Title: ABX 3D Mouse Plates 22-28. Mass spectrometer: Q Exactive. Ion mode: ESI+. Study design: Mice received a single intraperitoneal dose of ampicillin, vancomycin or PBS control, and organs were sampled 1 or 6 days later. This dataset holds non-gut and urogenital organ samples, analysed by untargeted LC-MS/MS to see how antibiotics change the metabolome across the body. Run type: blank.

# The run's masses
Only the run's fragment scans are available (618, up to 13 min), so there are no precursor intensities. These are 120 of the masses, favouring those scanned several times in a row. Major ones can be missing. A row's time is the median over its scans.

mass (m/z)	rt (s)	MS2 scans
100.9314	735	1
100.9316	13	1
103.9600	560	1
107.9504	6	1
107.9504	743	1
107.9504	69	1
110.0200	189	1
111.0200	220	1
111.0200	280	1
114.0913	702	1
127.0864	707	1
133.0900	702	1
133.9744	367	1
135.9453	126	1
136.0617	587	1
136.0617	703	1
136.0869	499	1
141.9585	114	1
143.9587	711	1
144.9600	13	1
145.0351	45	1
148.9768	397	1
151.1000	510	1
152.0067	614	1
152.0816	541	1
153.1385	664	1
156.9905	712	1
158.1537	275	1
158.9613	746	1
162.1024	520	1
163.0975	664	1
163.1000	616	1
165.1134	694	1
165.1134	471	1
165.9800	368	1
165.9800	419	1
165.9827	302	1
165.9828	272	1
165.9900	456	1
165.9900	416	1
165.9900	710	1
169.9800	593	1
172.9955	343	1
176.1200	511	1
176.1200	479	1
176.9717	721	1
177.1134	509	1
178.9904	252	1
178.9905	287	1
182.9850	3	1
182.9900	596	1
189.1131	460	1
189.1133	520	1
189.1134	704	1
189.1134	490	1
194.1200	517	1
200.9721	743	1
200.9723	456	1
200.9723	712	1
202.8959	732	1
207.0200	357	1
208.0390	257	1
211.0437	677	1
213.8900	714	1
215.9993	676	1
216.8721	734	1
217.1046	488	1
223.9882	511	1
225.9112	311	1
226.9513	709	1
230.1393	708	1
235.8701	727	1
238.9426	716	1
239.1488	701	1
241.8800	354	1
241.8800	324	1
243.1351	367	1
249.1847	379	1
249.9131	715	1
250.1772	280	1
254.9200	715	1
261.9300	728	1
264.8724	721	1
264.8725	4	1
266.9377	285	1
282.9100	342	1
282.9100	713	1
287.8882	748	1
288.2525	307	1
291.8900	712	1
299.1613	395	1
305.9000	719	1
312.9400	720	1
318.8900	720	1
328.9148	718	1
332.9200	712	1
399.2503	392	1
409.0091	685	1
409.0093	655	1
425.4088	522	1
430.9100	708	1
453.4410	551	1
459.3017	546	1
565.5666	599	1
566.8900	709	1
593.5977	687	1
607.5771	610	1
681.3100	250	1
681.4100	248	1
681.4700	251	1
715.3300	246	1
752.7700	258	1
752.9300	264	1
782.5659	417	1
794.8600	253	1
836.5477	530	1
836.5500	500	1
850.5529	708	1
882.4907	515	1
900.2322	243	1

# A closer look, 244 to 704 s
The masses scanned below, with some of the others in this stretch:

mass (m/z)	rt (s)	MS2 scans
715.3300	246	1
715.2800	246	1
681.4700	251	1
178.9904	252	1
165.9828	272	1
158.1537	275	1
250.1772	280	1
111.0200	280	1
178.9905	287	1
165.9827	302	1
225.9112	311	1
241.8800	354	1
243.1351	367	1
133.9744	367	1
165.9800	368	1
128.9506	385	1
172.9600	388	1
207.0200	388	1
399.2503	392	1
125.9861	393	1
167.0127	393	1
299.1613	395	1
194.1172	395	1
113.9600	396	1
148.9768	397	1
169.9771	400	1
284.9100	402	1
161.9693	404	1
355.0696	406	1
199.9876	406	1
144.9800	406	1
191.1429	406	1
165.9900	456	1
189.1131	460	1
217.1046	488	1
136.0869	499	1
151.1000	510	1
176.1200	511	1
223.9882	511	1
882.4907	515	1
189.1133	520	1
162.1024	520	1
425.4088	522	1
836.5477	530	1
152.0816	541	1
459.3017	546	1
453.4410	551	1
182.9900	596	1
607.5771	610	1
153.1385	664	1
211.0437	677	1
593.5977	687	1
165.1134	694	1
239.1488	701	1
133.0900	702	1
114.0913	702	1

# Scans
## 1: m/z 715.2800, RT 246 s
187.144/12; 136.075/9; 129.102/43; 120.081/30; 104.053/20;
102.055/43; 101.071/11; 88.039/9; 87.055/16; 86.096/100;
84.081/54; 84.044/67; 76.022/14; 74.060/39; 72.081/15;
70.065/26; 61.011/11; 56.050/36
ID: Formula only (level 4): ion C25H51N2O19S+; adduct uncertain.
Fragment ions:
  56.050 = C3H6N+
  61.011 = C2H5S+
  70.065 = C4H8N+
  72.081 = C4H10N+
  74.060 = C3H8NO+
  76.022 = C2H6NS+
  84.044 = C4H6NO+
  84.081 = C5H10N+
  86.096 = C5H12N+
  87.055 = C3H7N2O+
  88.039 = C3H6NO2+
  101.071 = C4H9N2O+
  102.055 = C4H8NO2+
  104.053 = C4H10NS+
  120.081 = C8H10N+
  129.102 = C6H13N2O+
  136.075 = C8H10NO+
  187.144 = C9H19N2O2+

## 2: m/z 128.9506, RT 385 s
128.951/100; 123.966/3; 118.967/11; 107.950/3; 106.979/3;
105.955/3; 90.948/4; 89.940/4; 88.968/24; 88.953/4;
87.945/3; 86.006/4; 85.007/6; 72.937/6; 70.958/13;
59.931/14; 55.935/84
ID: Reads as inorganic or metal-containing ion. Estimated probability 0.80.

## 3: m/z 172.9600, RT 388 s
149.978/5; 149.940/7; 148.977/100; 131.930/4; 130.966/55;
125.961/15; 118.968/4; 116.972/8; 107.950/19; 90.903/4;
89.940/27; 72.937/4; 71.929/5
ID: Reads as inorganic or metal-containing ion. Estimated probability 0.80.

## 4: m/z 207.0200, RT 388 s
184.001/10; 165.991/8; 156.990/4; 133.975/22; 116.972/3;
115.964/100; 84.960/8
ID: Reads as inorganic or metal-containing ion. This scan alone may not settle the call. Estimated probability 0.78.

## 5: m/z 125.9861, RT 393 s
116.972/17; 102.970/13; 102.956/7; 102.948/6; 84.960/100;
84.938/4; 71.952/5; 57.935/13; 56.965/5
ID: Reads as inorganic or metal-containing ion. Estimated probability 0.80.

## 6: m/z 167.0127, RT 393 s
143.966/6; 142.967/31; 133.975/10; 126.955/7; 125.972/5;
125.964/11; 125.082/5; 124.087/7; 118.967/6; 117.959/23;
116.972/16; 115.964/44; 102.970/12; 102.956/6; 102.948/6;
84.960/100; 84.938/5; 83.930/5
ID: Reads as inorganic or metal-containing ion. Estimated probability 0.80.

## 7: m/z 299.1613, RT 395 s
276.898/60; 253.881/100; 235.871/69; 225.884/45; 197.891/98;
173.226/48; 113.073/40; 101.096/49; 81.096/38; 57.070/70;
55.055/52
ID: The ion is C12H28O6P+. This scan alone may not settle the call.

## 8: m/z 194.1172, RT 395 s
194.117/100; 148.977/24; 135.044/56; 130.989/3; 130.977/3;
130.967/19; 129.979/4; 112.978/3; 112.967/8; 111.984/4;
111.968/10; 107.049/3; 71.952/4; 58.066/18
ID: Tentatively (4-carboxyphenyl)methyl-trimethylazanium, C[N+](C)(C)Cc1ccc(C(=O)O)cc1 (C11H16NO2, [M]+). Estimated probability 0.53.
Fragment ions:
  58.066 = C3H8N+
  107.049 = C7H7O+
  135.044 = C8H7O2+
  194.117 = precursor
Possible structures for C11H16NO2 [M]+ (probability):
  (4-carboxyphenyl)methyl-trimethylazanium, C[N+](C)(C)Cc1ccc(C(=O)O)cc1 (0.53)
  not listed (0.47)

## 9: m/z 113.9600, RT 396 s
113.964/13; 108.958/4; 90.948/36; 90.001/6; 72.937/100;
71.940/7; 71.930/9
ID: Reads as inorganic or metal-containing ion. Estimated probability 0.80.

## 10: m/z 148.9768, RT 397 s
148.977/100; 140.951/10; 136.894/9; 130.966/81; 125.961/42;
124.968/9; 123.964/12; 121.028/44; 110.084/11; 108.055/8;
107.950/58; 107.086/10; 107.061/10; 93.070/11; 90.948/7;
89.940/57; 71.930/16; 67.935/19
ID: Probably not a sample metabolite as such: iron adduct ion, FeC2H7NO3+. Estimated probability 0.97.

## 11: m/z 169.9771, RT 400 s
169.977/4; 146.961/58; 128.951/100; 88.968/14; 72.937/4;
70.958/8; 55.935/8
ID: Reads as inorganic or metal-containing ion. Estimated probability 0.80.

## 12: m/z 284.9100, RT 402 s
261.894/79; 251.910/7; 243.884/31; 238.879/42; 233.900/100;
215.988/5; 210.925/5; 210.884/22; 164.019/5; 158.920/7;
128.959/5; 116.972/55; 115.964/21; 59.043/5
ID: Reads as inorganic or metal-containing ion. Estimated probability 0.80.

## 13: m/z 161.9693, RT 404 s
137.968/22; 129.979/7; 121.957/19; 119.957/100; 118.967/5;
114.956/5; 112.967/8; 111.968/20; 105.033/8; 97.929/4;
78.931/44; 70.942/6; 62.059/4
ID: Reads as inorganic or metal-containing ion. Estimated probability 0.80.

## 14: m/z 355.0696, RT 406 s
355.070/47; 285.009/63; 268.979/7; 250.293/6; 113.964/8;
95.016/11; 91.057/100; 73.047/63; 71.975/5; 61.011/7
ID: Reads as siloxane background ion. Estimated probability 0.95.

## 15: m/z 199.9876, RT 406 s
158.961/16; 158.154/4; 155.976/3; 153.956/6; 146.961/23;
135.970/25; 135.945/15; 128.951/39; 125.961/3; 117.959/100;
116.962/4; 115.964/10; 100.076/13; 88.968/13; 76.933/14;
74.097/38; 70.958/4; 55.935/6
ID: Reads as inorganic or metal-containing ion. Estimated probability 0.80.

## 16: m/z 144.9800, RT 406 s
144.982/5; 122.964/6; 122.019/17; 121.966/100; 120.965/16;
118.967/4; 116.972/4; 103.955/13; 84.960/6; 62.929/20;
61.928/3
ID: Reads as inorganic or metal-containing ion. Estimated probability 0.80.

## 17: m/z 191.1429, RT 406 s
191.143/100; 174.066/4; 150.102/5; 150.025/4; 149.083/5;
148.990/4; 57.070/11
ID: Best ion formula, uncertain: C13H19O+.

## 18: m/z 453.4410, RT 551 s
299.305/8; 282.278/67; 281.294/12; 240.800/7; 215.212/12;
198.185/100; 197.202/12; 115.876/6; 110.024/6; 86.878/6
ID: Ion C28H57N2O2+, likely [M+H]+ of C28H56N2O2; structure open. Estimated probability 0.98.
Fragment ions:
  197.202 = C12H25N2+
  198.185 = C12H24NO+
  215.212 = C12H27N2O+
  281.294 = C18H37N2+
  282.278 = C18H36NO+
  299.305 = C18H39N2O+
Possible structures for C28H56N2O2 [M+H]+ (probability):
  CCCCCCCCCCCCCCCC(=O)NCCNC(=O)CCCCCCCCC (in silico) (0.21)
  not listed (0.79)

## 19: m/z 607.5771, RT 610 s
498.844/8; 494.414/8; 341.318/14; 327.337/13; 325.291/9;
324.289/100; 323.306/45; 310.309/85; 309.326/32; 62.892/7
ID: Ion C38H75N2O3+, likely [M+H]+ of C38H74N2O3; structure open. Estimated probability 0.90. Likely class: Fatty Acyls.
Fragment ions:
  309.326 = C20H41N2+
  310.309 = C20H40NO+
  323.306 = C20H39N2O+
  324.289 = C20H38NO2+
  327.337 = C20H43N2O+

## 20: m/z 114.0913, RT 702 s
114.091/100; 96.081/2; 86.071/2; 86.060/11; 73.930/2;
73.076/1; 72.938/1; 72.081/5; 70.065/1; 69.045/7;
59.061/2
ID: The ion is C6H12NO+. Estimated probability 0.98.
Fragment ions:
  70.065 = C4H8N+
  72.081 = C4H10N+
  86.060 = C4H8NO+
  96.081 = C6H10N+
  114.091 = precursor

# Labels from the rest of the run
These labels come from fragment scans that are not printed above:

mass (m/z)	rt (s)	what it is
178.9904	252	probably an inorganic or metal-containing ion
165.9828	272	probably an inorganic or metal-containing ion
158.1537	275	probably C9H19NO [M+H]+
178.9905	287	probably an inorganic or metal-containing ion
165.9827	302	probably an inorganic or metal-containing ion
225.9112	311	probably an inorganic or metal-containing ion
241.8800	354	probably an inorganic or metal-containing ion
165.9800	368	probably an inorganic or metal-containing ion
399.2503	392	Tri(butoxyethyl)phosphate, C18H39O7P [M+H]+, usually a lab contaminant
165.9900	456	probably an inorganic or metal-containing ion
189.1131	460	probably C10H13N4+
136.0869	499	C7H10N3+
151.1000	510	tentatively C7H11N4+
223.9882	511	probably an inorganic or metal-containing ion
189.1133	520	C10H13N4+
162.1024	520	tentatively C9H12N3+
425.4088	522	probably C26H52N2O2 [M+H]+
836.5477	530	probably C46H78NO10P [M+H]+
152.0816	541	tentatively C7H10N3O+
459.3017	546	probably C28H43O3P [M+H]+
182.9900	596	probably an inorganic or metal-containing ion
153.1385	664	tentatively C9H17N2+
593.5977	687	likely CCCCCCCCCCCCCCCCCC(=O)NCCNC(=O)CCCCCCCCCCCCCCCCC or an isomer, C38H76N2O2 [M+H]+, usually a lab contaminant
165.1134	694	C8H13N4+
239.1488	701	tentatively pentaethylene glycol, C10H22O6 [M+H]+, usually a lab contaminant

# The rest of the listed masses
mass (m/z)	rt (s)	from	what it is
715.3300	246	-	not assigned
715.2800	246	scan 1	C25H51N2O19S+
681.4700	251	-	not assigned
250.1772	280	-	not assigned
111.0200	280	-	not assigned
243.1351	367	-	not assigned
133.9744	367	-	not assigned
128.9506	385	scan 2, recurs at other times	probably an inorganic or metal-containing ion (perhaps background, or a peak's tail)
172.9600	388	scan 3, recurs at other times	probably an inorganic or metal-containing ion (perhaps background, or a peak's tail)
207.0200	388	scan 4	probably an inorganic or metal-containing ion
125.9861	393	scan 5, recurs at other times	probably an inorganic or metal-containing ion (perhaps background, or a peak's tail)
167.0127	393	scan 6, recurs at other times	probably an inorganic or metal-containing ion (perhaps background, or a peak's tail)
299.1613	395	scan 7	probably C12H28O6P+
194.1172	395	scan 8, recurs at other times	tentatively (4-carboxyphenyl)methyl-trimethylazanium, C11H16NO2 [M]+, usually a lab contaminant (perhaps background, or a peak's tail)
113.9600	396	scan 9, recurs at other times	probably an inorganic or metal-containing ion (perhaps background, or a peak's tail)
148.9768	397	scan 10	probably an iron adduct ion
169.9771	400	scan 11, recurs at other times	probably an inorganic or metal-containing ion (perhaps background, or a peak's tail)
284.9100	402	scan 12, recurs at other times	probably an inorganic or metal-containing ion (perhaps background, or a peak's tail)
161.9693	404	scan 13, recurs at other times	probably an inorganic or metal-containing ion (perhaps background, or a peak's tail)
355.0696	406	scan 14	probably a siloxane background ion
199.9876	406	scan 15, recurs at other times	probably an inorganic or metal-containing ion (perhaps background, or a peak's tail)
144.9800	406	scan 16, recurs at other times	probably an inorganic or metal-containing ion (perhaps background, or a peak's tail)
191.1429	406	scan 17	tentatively C13H19O+
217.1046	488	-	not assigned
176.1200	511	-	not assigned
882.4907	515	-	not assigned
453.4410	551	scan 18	probably C28H56N2O2 [M+H]+
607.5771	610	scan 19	probably C38H74N2O3 [M+H]+
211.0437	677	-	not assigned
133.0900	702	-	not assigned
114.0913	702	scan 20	C6H12NO+